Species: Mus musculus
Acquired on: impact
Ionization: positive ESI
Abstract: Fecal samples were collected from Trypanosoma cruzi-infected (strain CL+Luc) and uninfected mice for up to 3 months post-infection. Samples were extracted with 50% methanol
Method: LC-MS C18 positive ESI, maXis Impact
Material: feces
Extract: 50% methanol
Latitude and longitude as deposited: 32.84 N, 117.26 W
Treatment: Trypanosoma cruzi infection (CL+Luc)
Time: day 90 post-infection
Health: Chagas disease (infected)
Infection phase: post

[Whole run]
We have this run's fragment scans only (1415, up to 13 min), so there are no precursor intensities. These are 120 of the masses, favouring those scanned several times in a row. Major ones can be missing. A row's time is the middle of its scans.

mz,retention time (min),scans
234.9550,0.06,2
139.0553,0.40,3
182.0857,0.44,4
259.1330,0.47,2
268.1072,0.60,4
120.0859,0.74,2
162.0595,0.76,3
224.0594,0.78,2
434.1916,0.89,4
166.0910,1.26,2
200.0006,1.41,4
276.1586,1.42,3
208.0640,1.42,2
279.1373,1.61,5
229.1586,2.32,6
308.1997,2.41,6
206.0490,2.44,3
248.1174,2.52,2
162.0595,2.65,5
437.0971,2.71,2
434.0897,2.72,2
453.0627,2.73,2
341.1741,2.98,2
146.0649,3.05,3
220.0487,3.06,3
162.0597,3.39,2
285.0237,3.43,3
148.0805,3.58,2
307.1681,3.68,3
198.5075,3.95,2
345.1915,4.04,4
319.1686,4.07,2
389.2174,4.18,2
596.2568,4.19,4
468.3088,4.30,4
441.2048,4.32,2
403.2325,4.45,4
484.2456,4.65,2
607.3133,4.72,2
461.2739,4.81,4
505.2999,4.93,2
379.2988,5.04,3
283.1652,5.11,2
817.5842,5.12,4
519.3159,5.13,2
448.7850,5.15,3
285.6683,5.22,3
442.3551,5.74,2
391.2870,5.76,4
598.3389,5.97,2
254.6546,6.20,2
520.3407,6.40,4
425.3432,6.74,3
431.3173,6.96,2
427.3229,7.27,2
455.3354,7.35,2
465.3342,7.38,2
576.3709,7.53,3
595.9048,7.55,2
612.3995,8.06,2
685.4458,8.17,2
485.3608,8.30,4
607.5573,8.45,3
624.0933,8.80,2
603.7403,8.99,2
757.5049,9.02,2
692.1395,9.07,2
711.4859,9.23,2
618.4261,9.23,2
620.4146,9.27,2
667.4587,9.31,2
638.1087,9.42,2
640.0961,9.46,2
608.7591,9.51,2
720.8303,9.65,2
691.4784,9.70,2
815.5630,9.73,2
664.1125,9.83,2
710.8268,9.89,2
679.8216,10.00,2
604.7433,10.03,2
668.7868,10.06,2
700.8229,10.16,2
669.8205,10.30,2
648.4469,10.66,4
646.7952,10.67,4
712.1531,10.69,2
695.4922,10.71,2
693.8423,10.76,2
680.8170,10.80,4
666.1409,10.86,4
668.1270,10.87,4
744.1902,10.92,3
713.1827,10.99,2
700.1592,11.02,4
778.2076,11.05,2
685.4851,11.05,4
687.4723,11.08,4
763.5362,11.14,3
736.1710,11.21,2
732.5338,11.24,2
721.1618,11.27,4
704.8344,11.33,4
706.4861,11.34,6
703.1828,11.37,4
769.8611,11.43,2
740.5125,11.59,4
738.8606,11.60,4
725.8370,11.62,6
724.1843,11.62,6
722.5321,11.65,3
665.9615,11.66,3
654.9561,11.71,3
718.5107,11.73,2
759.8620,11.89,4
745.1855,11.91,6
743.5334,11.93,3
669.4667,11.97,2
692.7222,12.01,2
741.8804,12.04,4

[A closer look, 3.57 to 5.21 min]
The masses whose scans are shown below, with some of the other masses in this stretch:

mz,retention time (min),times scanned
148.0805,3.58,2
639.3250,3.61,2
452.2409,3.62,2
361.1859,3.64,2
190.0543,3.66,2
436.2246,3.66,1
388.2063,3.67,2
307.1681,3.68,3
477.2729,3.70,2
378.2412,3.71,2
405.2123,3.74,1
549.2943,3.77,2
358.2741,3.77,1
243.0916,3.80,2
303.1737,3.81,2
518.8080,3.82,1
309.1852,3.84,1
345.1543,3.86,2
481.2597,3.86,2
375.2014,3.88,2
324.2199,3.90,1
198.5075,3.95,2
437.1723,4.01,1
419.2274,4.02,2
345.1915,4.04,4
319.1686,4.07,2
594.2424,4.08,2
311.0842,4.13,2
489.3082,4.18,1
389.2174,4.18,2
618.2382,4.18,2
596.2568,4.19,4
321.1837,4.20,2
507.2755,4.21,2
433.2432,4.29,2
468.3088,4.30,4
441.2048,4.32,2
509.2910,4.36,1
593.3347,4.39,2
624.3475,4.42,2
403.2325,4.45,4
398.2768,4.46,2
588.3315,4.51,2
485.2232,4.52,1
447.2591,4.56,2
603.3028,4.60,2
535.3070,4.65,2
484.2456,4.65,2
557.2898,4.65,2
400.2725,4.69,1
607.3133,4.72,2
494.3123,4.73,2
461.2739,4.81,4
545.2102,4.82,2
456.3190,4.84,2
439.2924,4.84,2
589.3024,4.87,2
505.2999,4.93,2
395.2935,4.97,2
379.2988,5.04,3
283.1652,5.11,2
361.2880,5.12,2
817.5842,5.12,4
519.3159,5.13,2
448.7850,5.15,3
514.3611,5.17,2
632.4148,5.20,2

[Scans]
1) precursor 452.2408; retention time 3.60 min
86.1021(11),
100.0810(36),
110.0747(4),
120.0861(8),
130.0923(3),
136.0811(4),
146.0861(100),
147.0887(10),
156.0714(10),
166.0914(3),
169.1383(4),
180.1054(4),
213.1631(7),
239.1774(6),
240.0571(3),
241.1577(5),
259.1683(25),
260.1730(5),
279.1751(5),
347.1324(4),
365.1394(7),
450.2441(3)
C22H34N3O7+; most likely C22H33N3O7 as [M+H]+. No structure assigned. Class: Carboxylic acids and derivatives.
Peak formulas, by exact mass:
  365.1394: C17H21N2O7+ (loss of C5H13N)
  279.1751: C20H23O+
  259.1683: C12H23N2O4+
  241.1577: C12H21N2O3+
  239.1774: C13H23N2O2+
  213.1631: C16H21+

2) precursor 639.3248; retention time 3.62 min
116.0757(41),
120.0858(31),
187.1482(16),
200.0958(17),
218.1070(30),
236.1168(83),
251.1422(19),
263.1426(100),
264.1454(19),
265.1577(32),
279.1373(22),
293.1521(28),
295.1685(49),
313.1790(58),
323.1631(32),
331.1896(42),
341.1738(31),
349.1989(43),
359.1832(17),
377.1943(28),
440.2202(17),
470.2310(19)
Tentative composition C30H47N4O11+.
Chance of each structure for C30H46N4O11 [M+H]+:
  CC(C)CC(NC(=O)C(NCC(=O)C(O)C(O)C(O)CO)C(C)O)C(=O)NC(Cc1ccccc1)C(=O)N1CCCC1C(=O)O (in silico) 14%
  other 86%
Peak formulas, by exact mass:
  377.1943: C16H29N2O8+
  359.1832: C16H27N2O7+
  293.1521: C15H21N2O4+
  265.1577: C14H21N2O3+
  251.1422: C13H19N2O3+
  187.1482: C14H19+

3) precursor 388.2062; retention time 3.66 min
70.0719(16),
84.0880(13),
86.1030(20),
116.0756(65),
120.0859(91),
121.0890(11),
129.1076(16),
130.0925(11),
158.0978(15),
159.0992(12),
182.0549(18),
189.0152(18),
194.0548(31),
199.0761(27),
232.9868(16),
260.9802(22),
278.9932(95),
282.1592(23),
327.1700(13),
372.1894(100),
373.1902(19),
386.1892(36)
Low-mass fragments fit 158.0978 C11H12N+. Formula: undetermined. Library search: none.

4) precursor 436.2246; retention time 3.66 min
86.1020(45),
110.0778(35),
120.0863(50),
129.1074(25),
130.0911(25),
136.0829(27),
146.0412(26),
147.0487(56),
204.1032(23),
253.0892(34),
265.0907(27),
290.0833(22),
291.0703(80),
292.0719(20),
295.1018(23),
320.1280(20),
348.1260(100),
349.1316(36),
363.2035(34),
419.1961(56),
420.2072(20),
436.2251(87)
Tentative composition C25H30N3O4+. A better scan would help confirm this.

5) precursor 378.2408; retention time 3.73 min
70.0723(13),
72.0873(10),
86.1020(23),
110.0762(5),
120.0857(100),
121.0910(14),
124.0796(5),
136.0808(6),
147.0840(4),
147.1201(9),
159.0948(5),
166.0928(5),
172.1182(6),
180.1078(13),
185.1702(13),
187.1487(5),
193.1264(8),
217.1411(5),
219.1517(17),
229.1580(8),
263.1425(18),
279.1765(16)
C20H32N3O4+; most likely C20H31N3O4 as [M+H]+. No structure assigned. Much of the strong signal is not assigned to this ion.

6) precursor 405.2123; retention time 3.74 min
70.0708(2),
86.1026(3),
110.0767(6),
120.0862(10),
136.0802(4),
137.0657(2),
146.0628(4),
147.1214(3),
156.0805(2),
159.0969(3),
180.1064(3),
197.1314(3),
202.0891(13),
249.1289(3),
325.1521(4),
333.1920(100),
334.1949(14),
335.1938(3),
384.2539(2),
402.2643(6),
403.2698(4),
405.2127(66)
C17H34NaO9+; most likely C17H34O9 as [M+Na]+. No structure assigned.
Chance of each structure for C17H34O9 [M+Na]+:
  CCOCCOCCOCCOCCOCCOCCOCCC(=O)O 24%
  other 76%

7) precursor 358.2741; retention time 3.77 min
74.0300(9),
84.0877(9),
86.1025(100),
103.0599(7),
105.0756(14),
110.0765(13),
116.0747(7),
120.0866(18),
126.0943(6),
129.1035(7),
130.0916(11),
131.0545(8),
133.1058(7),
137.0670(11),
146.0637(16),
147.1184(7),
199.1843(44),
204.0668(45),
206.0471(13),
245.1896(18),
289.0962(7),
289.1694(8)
Tentative composition C18H36N3O4+. A better scan would help confirm this. Much of the strong signal is not assigned to this ion.

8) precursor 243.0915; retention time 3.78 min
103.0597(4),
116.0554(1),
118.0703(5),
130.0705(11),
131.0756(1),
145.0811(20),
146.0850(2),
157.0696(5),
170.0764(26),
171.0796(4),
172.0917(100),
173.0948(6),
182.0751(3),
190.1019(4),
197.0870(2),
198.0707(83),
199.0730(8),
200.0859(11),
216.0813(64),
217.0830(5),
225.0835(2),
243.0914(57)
The ion is C12H11N4O2+. May be an in-source fragment. Much of the strong signal is not assigned to this ion.

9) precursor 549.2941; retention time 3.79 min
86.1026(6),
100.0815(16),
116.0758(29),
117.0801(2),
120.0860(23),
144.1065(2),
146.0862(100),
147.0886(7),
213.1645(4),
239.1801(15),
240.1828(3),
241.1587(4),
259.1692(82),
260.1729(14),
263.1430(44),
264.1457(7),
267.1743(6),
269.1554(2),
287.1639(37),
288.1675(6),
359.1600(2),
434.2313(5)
Tentative composition C27H41N4O8+.
Peak formulas, by exact mass:
  434.2313: C22H32N3O6+
  239.1801: C18H23+

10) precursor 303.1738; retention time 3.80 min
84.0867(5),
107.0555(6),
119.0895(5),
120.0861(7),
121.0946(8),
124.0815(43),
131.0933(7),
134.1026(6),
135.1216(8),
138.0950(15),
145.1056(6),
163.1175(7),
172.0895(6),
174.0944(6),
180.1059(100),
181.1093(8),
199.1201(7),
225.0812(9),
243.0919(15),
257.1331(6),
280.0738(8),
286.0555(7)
Tentative composition C17H23N2O3+. A better scan would help confirm this. Much of the strong signal is not assigned to this ion.

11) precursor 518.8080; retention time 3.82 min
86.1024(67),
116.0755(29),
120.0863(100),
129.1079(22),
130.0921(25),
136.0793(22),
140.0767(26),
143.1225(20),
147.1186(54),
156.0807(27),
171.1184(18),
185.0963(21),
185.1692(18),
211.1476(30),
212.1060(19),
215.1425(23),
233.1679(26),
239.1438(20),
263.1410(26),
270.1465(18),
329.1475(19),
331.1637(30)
Low-mass fragments fit 171.1184 C13H15+, 147.1186 C11H15+. Formula: undetermined. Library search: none.

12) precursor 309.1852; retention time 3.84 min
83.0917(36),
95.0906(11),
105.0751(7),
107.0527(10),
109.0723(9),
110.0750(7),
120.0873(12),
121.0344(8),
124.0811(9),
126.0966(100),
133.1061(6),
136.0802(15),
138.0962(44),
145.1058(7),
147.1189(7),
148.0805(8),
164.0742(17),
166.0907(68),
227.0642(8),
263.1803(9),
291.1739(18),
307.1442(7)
Precursor loses H2O to 291.1739. Formula: undetermined. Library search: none.

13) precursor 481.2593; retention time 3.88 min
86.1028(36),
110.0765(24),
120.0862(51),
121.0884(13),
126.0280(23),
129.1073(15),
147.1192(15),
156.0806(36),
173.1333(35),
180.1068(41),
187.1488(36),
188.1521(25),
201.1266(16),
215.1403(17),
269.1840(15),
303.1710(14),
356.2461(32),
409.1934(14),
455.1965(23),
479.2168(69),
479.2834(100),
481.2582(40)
C21H41N2O8S+; most likely C21H40N2O8S as [M+H]+. No structure assigned. A better scan would help confirm this.
Chance of each structure for C21H40N2O8S [M+H]+:
  C[N+](C)(C)CC(CC(=O)[O-])OC(=O)CCCCCCCCCCC(=O)NCCS(=O)(=O)O (in silico) 18%
  other 82%
Peak formulas, by exact mass:
  481.2582: C21H41N2O8S+ (precursor)
  409.1934: C18H33O8S+ (loss of C3H8N2)
  356.2461: C19H34NO5+
  215.1403: C10H19N2O3+
  187.1488: C14H19+
  180.1068: C7H18NO2S+
  173.1333: C13H17+
  156.0806: C11H10N+
  147.1192: C11H15+
  120.0862: C5H14NS+

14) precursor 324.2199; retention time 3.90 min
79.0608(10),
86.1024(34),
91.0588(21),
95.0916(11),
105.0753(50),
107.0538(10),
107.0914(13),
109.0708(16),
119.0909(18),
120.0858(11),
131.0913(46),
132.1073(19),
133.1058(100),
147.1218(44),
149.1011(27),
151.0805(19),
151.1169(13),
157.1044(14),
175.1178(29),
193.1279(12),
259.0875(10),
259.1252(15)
Tentative composition C18H30NO4+. Much of the strong signal is not assigned to this ion.

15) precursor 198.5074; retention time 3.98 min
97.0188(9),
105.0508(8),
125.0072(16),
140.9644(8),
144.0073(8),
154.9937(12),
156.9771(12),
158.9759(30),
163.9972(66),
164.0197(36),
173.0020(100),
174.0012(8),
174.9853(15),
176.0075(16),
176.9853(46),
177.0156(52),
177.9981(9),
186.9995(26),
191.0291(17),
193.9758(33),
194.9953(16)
Reads as inorganic or metal-containing ion. A better scan would help confirm this.

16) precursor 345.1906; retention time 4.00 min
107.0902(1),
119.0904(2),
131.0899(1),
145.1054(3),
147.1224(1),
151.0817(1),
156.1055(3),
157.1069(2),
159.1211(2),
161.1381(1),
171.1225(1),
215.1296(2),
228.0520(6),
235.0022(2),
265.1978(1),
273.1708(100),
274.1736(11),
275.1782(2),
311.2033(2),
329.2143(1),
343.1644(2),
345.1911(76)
C15H30NaO7+; most likely C15H30O7 as [M+Na]+. No structure assigned. A better scan would help confirm this.
Chance of each structure for C15H30O7 [M+Na]+:
  CCCCOCCOCCOCCOCCOCCC(=O)O 35%
  other 65%

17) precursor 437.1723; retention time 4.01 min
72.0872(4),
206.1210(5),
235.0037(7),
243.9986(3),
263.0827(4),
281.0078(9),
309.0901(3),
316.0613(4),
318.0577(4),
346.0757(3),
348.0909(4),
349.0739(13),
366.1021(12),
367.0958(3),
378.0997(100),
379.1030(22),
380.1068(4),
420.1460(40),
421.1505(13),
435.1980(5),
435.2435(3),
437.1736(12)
Precursor loses NH3 to 420.1460, C3H9N to 378.0997. Formula: undetermined. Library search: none.

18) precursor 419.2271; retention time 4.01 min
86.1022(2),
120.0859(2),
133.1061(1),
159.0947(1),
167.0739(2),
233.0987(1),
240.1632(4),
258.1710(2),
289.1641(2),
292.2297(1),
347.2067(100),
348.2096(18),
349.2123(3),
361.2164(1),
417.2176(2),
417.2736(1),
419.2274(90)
C18H36NaO9+; most likely C18H36O9 as [M+Na]+. No structure assigned.
Chance of each structure for C18H36O9 [M+Na]+:
  CCCOCCOCCOCCOCCOCCOCCOCCC(=O)O 6%
  O=C(O)CCOCCCOCCCOCCCOCCCOCC(O)CO (in silico) 4%
  CC(C)OCCOCCOCCOCCOCCOCCOCCC(=O)O 4%
  COCCOCCOCCOCCOCCCOCCCOCCC(=O)O (in silico) 3%
  other 83%

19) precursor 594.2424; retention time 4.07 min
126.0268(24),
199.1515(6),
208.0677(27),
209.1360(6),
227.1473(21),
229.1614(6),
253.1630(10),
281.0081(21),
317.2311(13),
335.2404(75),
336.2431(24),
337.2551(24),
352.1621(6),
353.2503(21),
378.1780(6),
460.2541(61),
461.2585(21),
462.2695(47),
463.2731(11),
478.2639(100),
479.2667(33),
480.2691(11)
Tentative composition C26H44NO10S2+.
Peak formulas, by exact mass:
  253.1630: C15H25OS+
  227.1473: C13H23OS+
  209.1360: C13H21S+
  199.1515: C12H23S+

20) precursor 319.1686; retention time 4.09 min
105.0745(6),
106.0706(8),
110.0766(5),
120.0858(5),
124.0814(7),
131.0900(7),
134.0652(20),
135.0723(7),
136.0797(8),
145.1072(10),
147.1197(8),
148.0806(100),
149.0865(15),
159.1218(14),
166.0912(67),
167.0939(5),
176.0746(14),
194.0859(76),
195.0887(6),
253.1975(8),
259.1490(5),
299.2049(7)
The ion is C17H23N2O4+. A better scan would help confirm this. Much of the strong signal is not assigned to this ion.

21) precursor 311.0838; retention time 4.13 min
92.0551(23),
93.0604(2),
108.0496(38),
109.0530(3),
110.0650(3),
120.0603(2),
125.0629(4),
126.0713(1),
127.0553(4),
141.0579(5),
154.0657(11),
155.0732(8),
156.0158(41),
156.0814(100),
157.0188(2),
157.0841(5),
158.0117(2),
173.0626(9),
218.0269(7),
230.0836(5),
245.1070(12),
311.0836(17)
Likely Sulfadimethoxine, COc1cc(NS(=O)(=O)c2ccc(N)cc2)nc(OC)n1 (C12H14N4O4S, [M+H]+). Class: Benzene and substituted derivatives.
Chance of each structure for C12H14N4O4S [M+H]+:
  Sulfadimethoxine, COc1cc(NS(=O)(=O)c2ccc(N)cc2)nc(OC)n1 77%
  sulphamoprine, COc1cc(OC)nc(NS(=O)(=O)c2ccc(N)cc2)n1 9%
  Sulfadoxine, COc1ncnc(NS(=O)(=O)c2ccc(N)cc2)c1OC 5%
  other 9%
Peak formulas, by exact mass:
  311.0836: C12H15N4O4S+ (precursor)
  245.1070: C12H13N4O2+ (loss of H2O2S)
  156.0814: C11H10N+
  108.0496: C3H10NOS+

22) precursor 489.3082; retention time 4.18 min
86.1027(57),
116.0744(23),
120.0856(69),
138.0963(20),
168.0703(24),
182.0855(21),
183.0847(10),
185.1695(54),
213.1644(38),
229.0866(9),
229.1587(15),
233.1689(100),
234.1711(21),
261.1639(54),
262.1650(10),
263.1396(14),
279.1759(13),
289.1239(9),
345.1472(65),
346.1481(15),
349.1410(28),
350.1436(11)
C26H41N4O5+; most likely C26H40N4O5 as [M+H]+. No structure assigned.

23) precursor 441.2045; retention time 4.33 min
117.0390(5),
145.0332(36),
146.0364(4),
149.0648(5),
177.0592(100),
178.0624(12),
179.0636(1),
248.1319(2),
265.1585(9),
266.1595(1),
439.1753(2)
[M+H]+ of Diferuloyl putrescine (C24H28N2O6); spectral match. COc1cc(C=CC(=O)NCCCCNC(=O)C=Cc2ccc(O)c(OC)c2)ccc1O. Class: Phenols.

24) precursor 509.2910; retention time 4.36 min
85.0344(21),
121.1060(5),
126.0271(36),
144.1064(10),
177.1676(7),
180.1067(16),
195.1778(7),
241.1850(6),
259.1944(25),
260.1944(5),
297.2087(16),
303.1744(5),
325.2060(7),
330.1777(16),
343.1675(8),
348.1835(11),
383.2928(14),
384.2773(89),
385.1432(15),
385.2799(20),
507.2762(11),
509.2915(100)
C23H45N2O8S+; most likely C23H44N2O8S as [M+H]+. No structure assigned.
Chance of each structure for C23H44N2O8S [M+H]+:
  C[N+](C)(C)CC(CC(=O)[O-])OC(=O)CCCCCCCCCCCCC(=O)NCCS(=O)(=O)O (in silico) 22%
  other 78%
Peak formulas, by exact mass:
  509.2915: C23H45N2O8S+ (precursor)
  384.2773: C21H38NO5+
  383.2928: C21H39N2O4+
  348.1835: C16H30NO5S+
  330.1777: C16H28NO4S+
  303.1744: C14H27N2O3S+
  297.2087: C17H29O4+
  180.1067: C7H18NO2S+

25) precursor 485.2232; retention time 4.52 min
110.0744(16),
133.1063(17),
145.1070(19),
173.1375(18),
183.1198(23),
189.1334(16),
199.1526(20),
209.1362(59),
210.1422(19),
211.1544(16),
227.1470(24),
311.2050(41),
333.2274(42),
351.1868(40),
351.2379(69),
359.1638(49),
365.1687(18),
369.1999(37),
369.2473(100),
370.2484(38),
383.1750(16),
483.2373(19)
The ion is C24H37O8S+. Class: Steroids and steroid derivatives.
Peak formulas, by exact mass:
  369.2473: C21H37O3S+
  369.1999: C16H33O7S+
  351.1868: C16H31O6S+
  227.1470: C13H23OS+
  211.1544: C13H23S+
  209.1362: C13H21S+
  199.1526: C12H23S+
  189.1334: C10H21OS+
  183.1198: C11H19S+
  173.1375: C10H21S+
  133.1063: C7H17S+

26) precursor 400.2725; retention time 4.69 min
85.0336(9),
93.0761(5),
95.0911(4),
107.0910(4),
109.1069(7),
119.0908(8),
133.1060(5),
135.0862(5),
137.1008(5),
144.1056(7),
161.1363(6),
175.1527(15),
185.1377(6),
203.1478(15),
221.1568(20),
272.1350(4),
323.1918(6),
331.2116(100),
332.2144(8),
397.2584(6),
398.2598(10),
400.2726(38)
The ion is C21H38NO6+.
Peak formulas, by exact mass:
  400.2726: C21H38NO6+ (precursor)
  331.2116: C17H31O6+ (loss of C4H7N)
  221.1568: C14H21O2+

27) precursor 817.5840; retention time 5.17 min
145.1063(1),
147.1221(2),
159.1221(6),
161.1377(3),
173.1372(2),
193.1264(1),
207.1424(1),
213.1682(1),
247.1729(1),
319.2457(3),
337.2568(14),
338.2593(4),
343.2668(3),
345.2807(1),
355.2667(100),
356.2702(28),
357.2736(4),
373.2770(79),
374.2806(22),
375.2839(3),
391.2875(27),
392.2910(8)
Tentative composition C48H81O10+.
Peak formulas, by exact mass:
  391.2875: C24H39O4+
  373.2770: C24H37O3+
  355.2667: C24H35O2+
  337.2568: C24H33O+

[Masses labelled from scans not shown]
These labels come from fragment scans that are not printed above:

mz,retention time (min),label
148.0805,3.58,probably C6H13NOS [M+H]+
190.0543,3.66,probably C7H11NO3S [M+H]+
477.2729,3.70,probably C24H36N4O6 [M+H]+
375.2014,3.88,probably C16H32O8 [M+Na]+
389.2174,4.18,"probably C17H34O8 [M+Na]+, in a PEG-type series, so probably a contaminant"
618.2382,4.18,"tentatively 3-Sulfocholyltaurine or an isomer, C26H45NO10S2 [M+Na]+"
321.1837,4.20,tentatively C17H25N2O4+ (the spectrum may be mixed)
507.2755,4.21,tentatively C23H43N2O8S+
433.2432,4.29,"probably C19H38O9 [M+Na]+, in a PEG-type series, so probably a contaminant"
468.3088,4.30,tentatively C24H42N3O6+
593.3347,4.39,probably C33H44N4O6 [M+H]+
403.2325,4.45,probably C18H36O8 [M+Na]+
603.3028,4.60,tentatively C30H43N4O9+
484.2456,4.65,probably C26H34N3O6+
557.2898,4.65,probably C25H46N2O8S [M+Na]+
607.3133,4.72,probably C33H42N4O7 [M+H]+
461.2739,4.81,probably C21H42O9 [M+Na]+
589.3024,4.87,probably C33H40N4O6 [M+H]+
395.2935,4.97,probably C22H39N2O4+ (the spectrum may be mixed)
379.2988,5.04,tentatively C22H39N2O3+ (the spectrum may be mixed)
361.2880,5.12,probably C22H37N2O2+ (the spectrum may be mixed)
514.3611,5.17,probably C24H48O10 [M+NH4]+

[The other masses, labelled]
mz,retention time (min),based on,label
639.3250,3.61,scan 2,tentatively C30H47N4O11+
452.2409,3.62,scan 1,probably C22H33N3O7 [M+H]+
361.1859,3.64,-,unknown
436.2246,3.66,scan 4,tentatively C25H30N3O4+
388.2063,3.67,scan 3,unknown
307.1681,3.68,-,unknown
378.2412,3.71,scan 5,probably C20H31N3O4 [M+H]+ (the spectrum may be mixed)
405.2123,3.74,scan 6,probably C17H34O9 [M+Na]+
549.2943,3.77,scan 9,tentatively C27H41N4O8+
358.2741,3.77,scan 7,tentatively C18H36N3O4+ (the spectrum may be mixed)
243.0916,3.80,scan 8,probably C12H11N4O2+ (the spectrum may be mixed)
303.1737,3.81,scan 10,tentatively C17H23N2O3+ (the spectrum may be mixed)
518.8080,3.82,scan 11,unknown
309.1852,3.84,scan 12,unknown
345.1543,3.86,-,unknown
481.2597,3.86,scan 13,probably C21H40N2O8S [M+H]+
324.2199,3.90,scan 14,tentatively C18H30NO4+ (the spectrum may be mixed)
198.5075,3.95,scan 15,probably an inorganic or metal-containing ion
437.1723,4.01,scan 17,unknown
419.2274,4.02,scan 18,probably C18H36O9 [M+Na]+
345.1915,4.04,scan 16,"probably C15H30O7 [M+Na]+, in a PEG-type series, so probably a contaminant"
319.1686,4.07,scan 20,probably C17H23N2O4+ (the spectrum may be mixed)
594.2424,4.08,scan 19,tentatively C26H44NO10S2+
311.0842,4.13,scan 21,"likely Sulfadimethoxine, C12H14N4O4S [M+H]+, often an added standard"
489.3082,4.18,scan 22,probably C26H40N4O5 [M+H]+
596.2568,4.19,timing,probably [M+H]+ of the molecule that gives 618.2382 (tentatively 3-Sulfocholyltaurine or an isomer)
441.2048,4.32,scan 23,"putatively Diferuloyl putrescine, C24H28N2O6 [M+H]+"
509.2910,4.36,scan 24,probably C23H44N2O8S [M+H]+
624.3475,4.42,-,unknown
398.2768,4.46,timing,probably [M+NH4]+ of the molecule that gives 403.2325 (C18H36O8)
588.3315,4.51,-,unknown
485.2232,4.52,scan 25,C24H37O8S+
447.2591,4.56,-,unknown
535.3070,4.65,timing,probably [M+H]+ of the molecule that gives 557.2898 (C25H46N2O8S)
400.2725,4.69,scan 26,C21H38NO6+
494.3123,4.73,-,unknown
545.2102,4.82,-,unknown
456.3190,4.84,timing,probably [M+NH4]+ of the molecule that gives 461.2739 (C21H42O9)
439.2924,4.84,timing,probably [M+H]+ of the molecule that gives 461.2739 (C21H42O9)
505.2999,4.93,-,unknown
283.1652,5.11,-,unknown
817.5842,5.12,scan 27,tentatively C48H81O10+
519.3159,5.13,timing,probably [M+Na]+ of the molecule that gives 514.3611 (C24H48O10)
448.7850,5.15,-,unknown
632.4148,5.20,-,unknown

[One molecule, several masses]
- At 4.18 min, 2 masses probably come from one molecule, tentatively 3-Sulfocholyltaurine or an isomer (C26H45NO10S2): 618.2382 [M+Na]+ and 596.2568 [M+H]+.
- At 4.45 min, 2 masses probably come from one molecule, C18H36O8: 403.2325 [M+Na]+ and 398.2768 [M+NH4]+.
- At 4.65 min, 2 masses probably come from one molecule, C25H46N2O8S: 557.2898 [M+Na]+ and 535.3070 [M+H]+.
- At 4.81 min, 3 masses probably come from one molecule, C21H42O9: 461.2739 [M+Na]+, 439.2924 [M+H]+ and 456.3190 [M+NH4]+.
- At 5.17 min, 2 masses probably come from one molecule, C24H48O10: 514.3611 [M+NH4]+ and 519.3159 [M+Na]+.